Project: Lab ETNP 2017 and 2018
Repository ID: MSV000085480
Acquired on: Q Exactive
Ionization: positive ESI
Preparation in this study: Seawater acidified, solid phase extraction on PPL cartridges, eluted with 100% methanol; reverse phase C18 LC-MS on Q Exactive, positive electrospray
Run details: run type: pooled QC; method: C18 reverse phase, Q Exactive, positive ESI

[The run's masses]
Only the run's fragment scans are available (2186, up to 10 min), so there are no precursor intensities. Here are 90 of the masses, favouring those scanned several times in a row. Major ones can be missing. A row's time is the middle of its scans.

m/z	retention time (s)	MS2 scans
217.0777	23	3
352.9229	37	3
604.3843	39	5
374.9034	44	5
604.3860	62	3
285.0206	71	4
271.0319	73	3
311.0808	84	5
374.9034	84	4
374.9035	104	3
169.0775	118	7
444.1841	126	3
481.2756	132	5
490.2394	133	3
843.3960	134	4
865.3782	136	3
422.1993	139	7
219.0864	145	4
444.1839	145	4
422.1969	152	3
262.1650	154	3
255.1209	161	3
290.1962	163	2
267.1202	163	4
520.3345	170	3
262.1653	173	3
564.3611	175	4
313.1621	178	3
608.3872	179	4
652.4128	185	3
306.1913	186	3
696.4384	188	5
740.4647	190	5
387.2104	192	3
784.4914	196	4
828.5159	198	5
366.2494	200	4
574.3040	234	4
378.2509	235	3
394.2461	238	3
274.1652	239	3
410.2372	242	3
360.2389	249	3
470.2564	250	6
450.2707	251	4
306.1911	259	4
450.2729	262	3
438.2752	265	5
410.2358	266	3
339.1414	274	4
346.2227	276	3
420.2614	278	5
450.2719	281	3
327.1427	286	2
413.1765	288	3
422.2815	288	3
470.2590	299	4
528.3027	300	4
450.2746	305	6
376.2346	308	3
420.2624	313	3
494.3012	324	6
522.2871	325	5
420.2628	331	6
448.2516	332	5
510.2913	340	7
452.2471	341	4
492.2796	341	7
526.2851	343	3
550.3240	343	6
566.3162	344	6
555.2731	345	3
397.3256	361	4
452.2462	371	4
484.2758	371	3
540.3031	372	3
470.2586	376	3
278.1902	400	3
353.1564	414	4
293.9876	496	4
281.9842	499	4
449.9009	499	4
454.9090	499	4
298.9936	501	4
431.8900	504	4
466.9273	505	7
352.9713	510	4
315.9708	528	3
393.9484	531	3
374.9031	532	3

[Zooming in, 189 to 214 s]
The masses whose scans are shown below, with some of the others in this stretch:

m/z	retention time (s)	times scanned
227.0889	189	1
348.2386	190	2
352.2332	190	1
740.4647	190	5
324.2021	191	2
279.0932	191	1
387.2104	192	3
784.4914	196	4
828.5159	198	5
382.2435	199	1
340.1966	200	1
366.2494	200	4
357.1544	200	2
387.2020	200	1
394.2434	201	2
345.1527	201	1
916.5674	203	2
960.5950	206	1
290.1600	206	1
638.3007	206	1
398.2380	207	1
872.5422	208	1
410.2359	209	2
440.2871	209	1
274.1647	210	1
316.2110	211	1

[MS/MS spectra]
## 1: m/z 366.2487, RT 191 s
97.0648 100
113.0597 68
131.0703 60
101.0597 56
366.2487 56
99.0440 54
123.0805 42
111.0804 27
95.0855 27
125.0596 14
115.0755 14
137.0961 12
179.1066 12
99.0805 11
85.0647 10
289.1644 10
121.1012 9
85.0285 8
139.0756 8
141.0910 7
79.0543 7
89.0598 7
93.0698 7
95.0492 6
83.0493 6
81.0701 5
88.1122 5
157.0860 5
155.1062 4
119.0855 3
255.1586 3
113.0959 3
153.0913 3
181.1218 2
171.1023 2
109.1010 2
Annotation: Likely formula C17H32O7 ([M+NH4]+, ion C17H36NO7+). Estimated probability 0.87.
Annotated peaks:
- 79.0543 C6H7+
- 81.0701 C6H9+
- 83.0493 C5H7O+
- 85.0285 C4H5O2+
- 85.0647 C5H9O+
- 89.0598 C4H9O2+
- 93.0698 C7H9+
- 95.0492 C6H7O+
- 95.0855 C7H11+
- 97.0648 C6H9O+
- 99.0440 C5H7O2+
- 99.0805 C6H11O+
- 101.0597 C5H9O2+
- 111.0804 C7H11O+
- 113.0597 C6H9O2+
- 115.0755 C6H11O2+
- 125.0596 C7H9O2+
- 131.0703 C6H11O3+
- 139.0756 C8H11O2+
- 141.0910 C8H13O2+
- 155.1062 C9H15O2+
- 157.0860 C8H13O3+
- 179.1066 C11H15O2+
- 289.1644 C14H25O6+
- 366.2487 precursor

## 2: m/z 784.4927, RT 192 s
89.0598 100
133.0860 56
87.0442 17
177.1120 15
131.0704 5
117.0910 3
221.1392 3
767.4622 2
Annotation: Likely HO-PEG17-OH, OCCOCCOCCOCCOCCOCCOCCOCCOCCOCCOCCOCCOCCOCCOCCOCCOCCO (C34H70O18, [M+NH4]+). Estimated probability 0.87. Class: Organooxygen compounds.
Annotated peaks:
- 87.0442 C4H7O2+
- 89.0598 C4H9O2+ (piece *CCOCCO)
- 131.0704 C6H11O3+
- 133.0860 C6H13O3+ (piece *CCOCCOCCO)
- 177.1120 C8H17O4+ (piece *CCOCCOCCOCCO)
Ranked candidates for C34H70O18 [M+NH4]+:
- 87% HO-PEG17-OH, OCCOCCOCCOCCOCCOCCOCCOCCOCCOCCOCCOCCOCCOCCOCCOCCOCCO
- 13% something else

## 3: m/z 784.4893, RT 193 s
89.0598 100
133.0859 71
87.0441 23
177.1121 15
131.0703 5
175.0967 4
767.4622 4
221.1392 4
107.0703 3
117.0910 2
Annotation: Likely HO-PEG17-OH, OCCOCCOCCOCCOCCOCCOCCOCCOCCOCCOCCOCCOCCOCCOCCOCCOCCO (C34H70O18, [M+NH4]+). Estimated probability 0.87. Class: Organooxygen compounds.
Annotated peaks:
- 87.0441 C4H7O2+
- 89.0598 C4H9O2+ (piece *CCOCCO)
- 131.0703 C6H11O3+
- 133.0859 C6H13O3+ (piece *CCOCCOCCO)
- 175.0967 C8H15O4+
- 177.1121 C8H17O4+ (piece *CCOCCOCCOCCO)
Ranked candidates for C34H70O18 [M+NH4]+:
- 87% HO-PEG17-OH, OCCOCCOCCOCCOCCOCCOCCOCCOCCOCCOCCOCCOCCOCCOCCOCCOCCO
- 13% something else

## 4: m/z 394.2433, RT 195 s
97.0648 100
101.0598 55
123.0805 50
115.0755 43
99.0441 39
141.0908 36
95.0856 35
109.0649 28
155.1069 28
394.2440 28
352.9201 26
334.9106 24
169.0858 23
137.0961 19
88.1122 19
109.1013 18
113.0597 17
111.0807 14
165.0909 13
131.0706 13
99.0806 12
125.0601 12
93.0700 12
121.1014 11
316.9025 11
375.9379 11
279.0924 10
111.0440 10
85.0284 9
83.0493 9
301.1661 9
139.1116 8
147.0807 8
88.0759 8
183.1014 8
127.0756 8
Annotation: Likely formula C18H32O8 ([M+NH4]+, ion C18H36NO8+). Estimated probability 0.94.
Annotated peaks:
- 83.0493 C5H7O+
- 85.0284 C4H5O2+
- 93.0700 C7H9+
- 95.0856 C7H11+
- 97.0648 C6H9O+
- 99.0441 C5H7O2+
- 99.0806 C6H11O+
- 101.0598 C5H9O2+
- 109.0649 C7H9O+
- 109.1013 C8H13+
- 111.0440 C6H7O2+
- 111.0807 C7H11O+
- 113.0597 C6H9O2+
- 115.0755 C6H11O2+
- 125.0601 C7H9O2+
- 127.0756 C7H11O2+
- 131.0706 C6H11O3+
- 139.1116 C9H15O+
- 141.0908 C8H13O2+
- 147.0807 C10H11O+
- 155.1069 C9H15O2+
- 165.0909 C10H13O2+
- 169.0858 C9H13O3+
- 183.1014 C10H15O3+
- 394.2440 precursor

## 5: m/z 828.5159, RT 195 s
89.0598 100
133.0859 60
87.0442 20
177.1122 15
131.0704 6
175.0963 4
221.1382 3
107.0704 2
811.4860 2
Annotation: Likely OCCOCCOCCOCCOCCOCCOCCOCCOCCOCCOCCOCCOCCOCCOCCOCCOCCOCCO (C36H74O19, [M+NH4]+). Estimated probability 0.70.
Annotated peaks:
- 87.0442 C4H7O2+
- 89.0598 C4H9O2+ (piece *CCOCCO)
- 131.0704 C6H11O3+
- 133.0859 C6H13O3+ (piece *CCOCCOCCO)
- 177.1122 C8H17O4+ (piece *CCOCCOCCOCCO)
Ranked candidates for C36H74O19 [M+NH4]+:
- 70% OCCOCCOCCOCCOCCOCCOCCOCCOCCOCCOCCOCCOCCOCCOCCOCCOCCOCCO
- 30% something else

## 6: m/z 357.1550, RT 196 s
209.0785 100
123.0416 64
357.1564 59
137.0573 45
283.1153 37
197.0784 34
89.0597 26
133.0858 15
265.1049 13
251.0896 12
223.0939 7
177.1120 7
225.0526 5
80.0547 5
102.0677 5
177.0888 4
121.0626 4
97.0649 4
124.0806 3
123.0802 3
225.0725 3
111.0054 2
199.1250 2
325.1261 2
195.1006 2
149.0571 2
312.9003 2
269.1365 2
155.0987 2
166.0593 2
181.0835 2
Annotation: By mass alone: 133.0858 C6H13O3+, 89.0597 C4H9O2+. Commonly read as 89.0597 (polyethylene glycol unit), though other structures fit. No formula scored well. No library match.

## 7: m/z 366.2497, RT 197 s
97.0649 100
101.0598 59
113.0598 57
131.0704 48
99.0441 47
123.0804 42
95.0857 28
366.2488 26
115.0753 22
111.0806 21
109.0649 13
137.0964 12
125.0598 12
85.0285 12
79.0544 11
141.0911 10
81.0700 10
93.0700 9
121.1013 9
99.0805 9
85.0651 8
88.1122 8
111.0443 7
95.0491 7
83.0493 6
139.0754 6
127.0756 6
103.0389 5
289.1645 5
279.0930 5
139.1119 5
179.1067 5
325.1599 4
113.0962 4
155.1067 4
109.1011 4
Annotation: Likely formula C17H32O7 ([M+NH4]+, ion C17H36NO7+). Estimated probability 0.88.
Annotated peaks:
- 79.0544 C6H7+
- 81.0700 C6H9+
- 83.0493 C5H7O+
- 85.0285 C4H5O2+
- 85.0651 C5H9O+
- 93.0700 C7H9+
- 95.0491 C6H7O+
- 95.0857 C7H11+
- 97.0649 C6H9O+
- 99.0441 C5H7O2+
- 99.0805 C6H11O+
- 101.0598 C5H9O2+
- 103.0389 C4H7O3+
- 109.0649 C7H9O+
- 111.0443 C6H7O2+
- 111.0806 C7H11O+
- 113.0598 C6H9O2+
- 113.0962 C7H13O+
- 115.0753 C6H11O2+
- 125.0598 C7H9O2+
- 127.0756 C7H11O2+
- 131.0704 C6H11O3+
- 139.0754 C8H11O2+
- 139.1119 C9H15O+
- 141.0911 C8H13O2+
- 155.1067 C9H15O2+
- 179.1067 C11H15O2+
- 289.1645 C14H25O6+
- 366.2488 precursor

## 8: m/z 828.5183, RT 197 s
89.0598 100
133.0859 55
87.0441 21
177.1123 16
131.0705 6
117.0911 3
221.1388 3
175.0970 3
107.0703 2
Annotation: Likely OCCOCCOCCOCCOCCOCCOCCOCCOCCOCCOCCOCCOCCOCCOCCOCCOCCOCCO (C36H74O19, [M+NH4]+). Estimated probability 0.70. Class: Organooxygen compounds.
Annotated peaks:
- 87.0441 C4H7O2+
- 89.0598 C4H9O2+ (piece *CCOCCO)
- 131.0705 C6H11O3+
- 133.0859 C6H13O3+ (piece *CCOCCOCCO)
- 177.1123 C8H17O4+ (piece *CCOCCOCCOCCO)
Ranked candidates for C36H74O19 [M+NH4]+:
- 70% OCCOCCOCCOCCOCCOCCOCCOCCOCCOCCOCCOCCOCCOCCOCCOCCOCCOCCO
- 30% something else

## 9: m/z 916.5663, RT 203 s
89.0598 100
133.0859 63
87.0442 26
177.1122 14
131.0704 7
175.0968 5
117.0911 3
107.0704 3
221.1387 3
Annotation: Likely OCCOCCOCCOCCOCCOCCOCCOCCOCCOCCOCCOCCOCCOCCOCCOCCOCCOCCOCCOCCO (C40H82O21, [M+NH4]+). Estimated probability 0.77. Class: Organooxygen compounds.
Annotated peaks:
- 87.0442 C4H7O2+
- 89.0598 C4H9O2+ (piece *CCOCCO)
- 131.0704 C6H11O3+
- 133.0859 C6H13O3+ (piece *CCOCCOCCO)
- 175.0968 C8H15O4+
- 177.1122 C8H17O4+ (piece *CCOCCOCCOCCO)
Ranked candidates for C40H82O21 [M+NH4]+:
- 77% OCCOCCOCCOCCOCCOCCOCCOCCOCCOCCOCCOCCOCCOCCOCCOCCOCCOCCOCCOCCO
- 23% something else

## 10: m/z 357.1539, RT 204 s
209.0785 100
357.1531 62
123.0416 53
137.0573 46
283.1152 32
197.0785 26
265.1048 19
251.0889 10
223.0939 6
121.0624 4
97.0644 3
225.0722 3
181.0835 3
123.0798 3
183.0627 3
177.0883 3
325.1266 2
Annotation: Likely formula C15H26O8 ([M+Na]+, ion C15H26NaO8+). Estimated probability 0.84.
Annotated peaks:
- 121.0624 C6H10NaO+
- 137.0573 C6H10NaO2+
- 197.0785 C8H14NaO4+
- 209.0785 C9H14NaO4+
- 223.0939 C10H16NaO4+
- 251.0889 C11H16NaO5+
- 265.1048 C12H18NaO5+ (C3H8O3 lost)
- 283.1152 C12H20NaO6+ (C3H6O2 lost)
- 357.1531 precursor

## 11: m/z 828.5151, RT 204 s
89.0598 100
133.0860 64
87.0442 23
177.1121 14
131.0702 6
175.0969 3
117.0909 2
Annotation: Likely OCCOCCOCCOCCOCCOCCOCCOCCOCCOCCOCCOCCOCCOCCOCCOCCOCCOCCO (C36H74O19, [M+NH4]+). Estimated probability 0.70.
Annotated peaks:
- 87.0442 C4H7O2+
- 89.0598 C4H9O2+ (piece *CCOCCO)
- 131.0702 C6H11O3+
- 133.0860 C6H13O3+ (piece *CCOCCOCCO)
- 177.1121 C8H17O4+ (piece *CCOCCOCCOCCO)
Ranked candidates for C36H74O19 [M+NH4]+:
- 70% OCCOCCOCCOCCOCCOCCOCCOCCOCCOCCOCCOCCOCCOCCOCCOCCOCCOCCO
- 30% something else

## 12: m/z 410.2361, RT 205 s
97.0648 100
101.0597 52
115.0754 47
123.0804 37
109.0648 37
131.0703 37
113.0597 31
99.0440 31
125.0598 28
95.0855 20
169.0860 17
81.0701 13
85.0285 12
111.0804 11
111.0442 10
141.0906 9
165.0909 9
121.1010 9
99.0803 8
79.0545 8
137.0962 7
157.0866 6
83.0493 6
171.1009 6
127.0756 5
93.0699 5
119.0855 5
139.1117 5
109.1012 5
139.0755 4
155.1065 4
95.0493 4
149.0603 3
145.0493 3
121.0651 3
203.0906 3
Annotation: Ion C22H36NO4S+; neutral C22H35NO4S, RDBE 6; structure open.
Annotated peaks:
- 79.0545 C6H7+
- 81.0701 C6H9+
- 83.0493 C5H7O+
- 85.0285 C4H5O2+
- 93.0699 C7H9+
- 95.0855 C7H11+
- 97.0648 C6H9O+
- 99.0440 C5H7O2+
- 99.0803 C6H11O+
- 101.0597 C5H9O2+
- 109.0648 C7H9O+
- 109.1012 C8H13+
- 111.0442 C6H7O2+
- 111.0804 C7H11O+
- 113.0597 C6H9O2+
- 115.0754 C6H11O2+
- 119.0855 C9H11+
- 125.0598 C7H9O2+
- 127.0756 C7H11O2+
- 131.0703 C6H11O3+
- 139.0755 C8H11O2+
- 139.1117 C9H15O+
- 141.0906 C8H13O2+
- 157.0866 C8H13O3+
- 165.0909 C10H13O2+
- 169.0860 C9H13O3+
- 171.1009 C9H15O3+

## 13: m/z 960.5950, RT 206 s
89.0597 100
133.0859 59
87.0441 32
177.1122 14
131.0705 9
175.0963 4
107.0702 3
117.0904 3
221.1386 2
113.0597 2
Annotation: Likely OCCOCCOCCOCCOCCOCCOCCOCCOCCOCCOCCOCCOCCOCCOCCOCCOCCOCCOCCOCCOCCO (C42H86O22, [M+NH4]+). Estimated probability 0.77. Class: Organooxygen compounds.
Annotated peaks:
- 87.0441 C4H7O2+
- 89.0597 C4H9O2+ (piece *CCOCCO)
- 131.0705 C6H11O3+
- 133.0859 C6H13O3+ (piece *CCOCCOCCO)
- 177.1122 C8H17O4+ (piece *CCOCCOCCOCCO)
Ranked candidates for C42H86O22 [M+NH4]+:
- 77% OCCOCCOCCOCCOCCOCCOCCOCCOCCOCCOCCOCCOCCOCCOCCOCCOCCOCCOCCOCCOCCO
- 23% something else

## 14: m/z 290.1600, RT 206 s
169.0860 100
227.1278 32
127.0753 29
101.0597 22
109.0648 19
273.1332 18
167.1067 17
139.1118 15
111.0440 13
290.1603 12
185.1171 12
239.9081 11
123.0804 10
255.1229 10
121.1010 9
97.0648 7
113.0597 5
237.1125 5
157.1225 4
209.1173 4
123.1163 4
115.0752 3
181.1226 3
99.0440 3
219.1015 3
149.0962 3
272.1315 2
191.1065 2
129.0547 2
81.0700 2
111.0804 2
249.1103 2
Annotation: Likely formula C13H20O6 ([M+NH4]+, ion C13H24NO6+). Estimated probability 0.91.
Annotated peaks:
- 97.0648 C6H9O+
- 101.0597 C5H9O2+
- 109.0648 C7H9O+
- 111.0440 C6H7O2+
- 113.0597 C6H9O2+
- 127.0753 C7H11O2+
- 139.1118 C9H15O+
- 157.1225 C9H17O2+
- 167.1067 C10H15O2+
- 169.0860 C9H13O3+
- 185.1171 C10H17O3+
- 209.1173 C12H17O3+
- 227.1278 C12H19O4+ (CH5NO2 lost)
- 237.1125 C13H17O4+ (2 H2O + NH3 lost)
- 255.1229 C13H19O5+ (H2O + NH3 lost)
- 273.1332 C13H21O6+ (NH3 lost)
- 290.1603 precursor
Ranked candidates for C13H20O6 [M+NH4]+:
- 5% 6,8-dioxotridecanedioic acid, O=C(O)CCCCC(=O)CC(=O)CCCCC(=O)O
- 3% CCC1CC(=O)OC(C)CC(=O)OC(C)CC(=O)O1
- 3% CC(C)(CC(=O)CC(=O)CC(C)(C)C(=O)O)C(=O)O (in silico)
- 89% something else

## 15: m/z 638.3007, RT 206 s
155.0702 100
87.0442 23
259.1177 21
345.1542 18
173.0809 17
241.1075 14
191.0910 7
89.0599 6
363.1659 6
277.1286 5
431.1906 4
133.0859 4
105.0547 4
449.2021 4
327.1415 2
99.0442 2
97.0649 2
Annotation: [M+NH4]+ of C28H44O15; a weak lead is CC(O)CC(=O)OC(C)CC(=O)OC(C)CC(=O)OC(C)CC(=O)OC(C)CC(=O)OC(C)CC(=O)OC(C)CC(=O)O or something close to it. Estimated probability 0.53. Class: Carboxylic acids and derivatives.
Annotated peaks:
- 87.0442 C4H7O2+
- 89.0599 C4H9O2+
- 133.0859 C6H13O3+
- 155.0702 C8H11O3+
- 173.0809 C8H13O4+
- 191.0910 C8H15O5+
- 241.1075 C12H17O5+
- 259.1177 C12H19O6+
- 277.1286 C12H21O7+
- 345.1542 C16H25O8+
- 363.1659 C16H27O9+
- 431.1906 C20H31O10+
Ranked candidates for C28H44O15 [M+NH4]+:
- 44% CC(O)CC(=O)OC(C)CC(=O)OC(C)CC(=O)OC(C)CC(=O)OC(C)CC(=O)OC(C)CC(=O)OC(C)CC(=O)O
- 56% something else

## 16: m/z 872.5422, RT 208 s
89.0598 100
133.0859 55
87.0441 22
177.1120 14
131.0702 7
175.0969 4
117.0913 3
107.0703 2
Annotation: Likely OCCOCCOCCOCCOCCOCCOCCOCCOCCOCCOCCOCCOCCOCCOCCOCCOCCOCCOCCO (C38H78O20, [M+NH4]+). Estimated probability 0.73. Class: Organooxygen compounds.
Annotated peaks:
- 87.0441 C4H7O2+
- 89.0598 C4H9O2+ (piece *CCOCCO)
- 131.0702 C6H11O3+
- 133.0859 C6H13O3+ (piece *CCOCCOCCO)
- 175.0969 C8H15O4+
- 177.1120 C8H17O4+ (piece *CCOCCOCCOCCO)
Ranked candidates for C38H78O20 [M+NH4]+:
- 73% OCCOCCOCCOCCOCCOCCOCCOCCOCCOCCOCCOCCOCCOCCOCCOCCOCCOCCOCCO
- 27% something else

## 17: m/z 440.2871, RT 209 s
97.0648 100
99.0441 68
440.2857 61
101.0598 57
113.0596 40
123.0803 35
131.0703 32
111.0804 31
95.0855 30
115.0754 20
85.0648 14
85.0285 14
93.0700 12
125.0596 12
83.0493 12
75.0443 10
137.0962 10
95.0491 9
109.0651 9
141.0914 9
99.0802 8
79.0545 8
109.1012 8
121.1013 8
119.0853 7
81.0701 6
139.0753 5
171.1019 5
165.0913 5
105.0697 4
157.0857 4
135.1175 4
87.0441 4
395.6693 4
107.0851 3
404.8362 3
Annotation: By mass alone: 141.0914 C8H13O2+, 131.0703 C6H11O3+, 125.0596 C7H9O2+, 119.0853 C9H11+, 115.0754 C6H11O2+, 113.0596 C6H9O2+, 111.0804 C7H11O+, 109.1012 C8H13+, 109.0651 C7H9O+, 101.0598 C5H9O2+, 99.0802 C6H11O+, 99.0441 C5H7O2+, 97.0648 C6H9O+, 95.0855 C7H11+, 95.0491 C6H7O+, 93.0700 C7H9+, 85.0648 C5H9O+, 85.0285 C4H5O2+, 83.0493 C5H7O+, 81.0701 C6H9+, 79.0545 C6H7+, 75.0443 C3H7O2+. Formula candidates: C20H42NO9+ 0.11. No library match.

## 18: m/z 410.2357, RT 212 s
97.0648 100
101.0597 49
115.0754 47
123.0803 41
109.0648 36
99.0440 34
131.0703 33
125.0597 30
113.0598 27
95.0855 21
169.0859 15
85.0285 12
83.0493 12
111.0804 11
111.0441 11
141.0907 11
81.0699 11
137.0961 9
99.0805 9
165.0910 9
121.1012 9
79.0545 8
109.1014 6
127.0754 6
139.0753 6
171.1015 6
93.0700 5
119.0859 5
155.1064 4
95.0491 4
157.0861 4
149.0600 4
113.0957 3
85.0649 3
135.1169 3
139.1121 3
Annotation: Formula candidates: C22H36NO4S+ 0.88. If C22H36NO4S+: assigned ions: 171.1015 C9H15O3+, 169.0859 C9H13O3+, 165.0910 C10H13O2+, 157.0861 C8H13O3+, 155.1064 C9H15O2+, 141.0907 C8H13O2+, 139.0753 C8H11O2+, 131.0703 C6H11O3+, 127.0754 C7H11O2+, 125.0597 C7H9O2+, 119.0859 C9H11+, 115.0754 C6H11O2+, 113.0598 C6H9O2+, 111.0804 C7H11O+, 111.0441 C6H7O2+, 109.1014 C8H13+, 109.0648 C7H9O+, 101.0597 C5H9O2+, 99.0805 C6H11O+, 99.0440 C5H7O2+, 97.0648 C6H9O+, 95.0855 C7H11+, 95.0491 C6H7O+, 93.0700 C7H9+, 85.0285 C4H5O2+, 83.0493 C5H7O+, 81.0699 C6H9+, 79.0545 C6H7+. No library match.

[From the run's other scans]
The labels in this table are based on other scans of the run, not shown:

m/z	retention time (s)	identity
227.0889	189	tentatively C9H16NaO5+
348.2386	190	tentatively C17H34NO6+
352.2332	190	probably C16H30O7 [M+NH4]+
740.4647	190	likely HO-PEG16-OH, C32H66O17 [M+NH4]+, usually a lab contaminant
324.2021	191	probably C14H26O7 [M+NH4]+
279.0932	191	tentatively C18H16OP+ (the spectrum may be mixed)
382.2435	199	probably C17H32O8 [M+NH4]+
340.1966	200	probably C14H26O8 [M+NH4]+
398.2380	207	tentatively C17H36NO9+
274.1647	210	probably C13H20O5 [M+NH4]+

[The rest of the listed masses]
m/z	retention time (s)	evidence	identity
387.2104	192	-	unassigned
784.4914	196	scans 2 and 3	likely HO-PEG17-OH, C34H70O18 [M+NH4]+, usually a lab contaminant
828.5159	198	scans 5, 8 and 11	likely OCCOCCOCCOCCOCCOCCOCCOCCOCCOCCOCCOCCOCCOCCOCCOCCOCCOCCO, C36H74O19 [M+NH4]+, usually a lab contaminant
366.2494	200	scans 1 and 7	probably C17H32O7 [M+NH4]+
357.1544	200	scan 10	probably C15H26O8 [M+Na]+
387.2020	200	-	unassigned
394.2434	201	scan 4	probably C18H32O8 [M+NH4]+
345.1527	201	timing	probably [M+Na]+ of the molecule that gives 340.1966 (C14H26O8)
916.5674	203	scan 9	likely OCCOCCOCCOCCOCCOCCOCCOCCOCCOCCOCCOCCOCCOCCOCCOCCOCCOCCOCCOCCO, C40H82O21 [M+NH4]+, usually a lab contaminant
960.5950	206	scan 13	likely OCCOCCOCCOCCOCCOCCOCCOCCOCCOCCOCCOCCOCCOCCOCCOCCOCCOCCOCCOCCOCCO, C42H86O22 [M+NH4]+, usually a lab contaminant
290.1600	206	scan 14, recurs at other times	probably C13H20O6 [M+NH4]+ (perhaps background, or a peak's tail)
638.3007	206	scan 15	tentatively CC(O)CC(=O)OC(C)CC(=O)OC(C)CC(=O)OC(C)CC(=O)OC(C)CC(=O)OC(C)CC(=O)OC(C)CC(=O)O or an isomer, C28H44O15 [M+NH4]+, usually a lab contaminant
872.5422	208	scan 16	likely OCCOCCOCCOCCOCCOCCOCCOCCOCCOCCOCCOCCOCCOCCOCCOCCOCCOCCOCCO, C38H78O20 [M+NH4]+, usually a lab contaminant
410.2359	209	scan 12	C22H36NO4S+
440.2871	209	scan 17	unassigned
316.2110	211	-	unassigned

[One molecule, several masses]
- At 200 s, 2 masses probably come from one molecule, C14H26O8: 340.1966 [M+NH4]+ and 345.1527 [M+Na]+.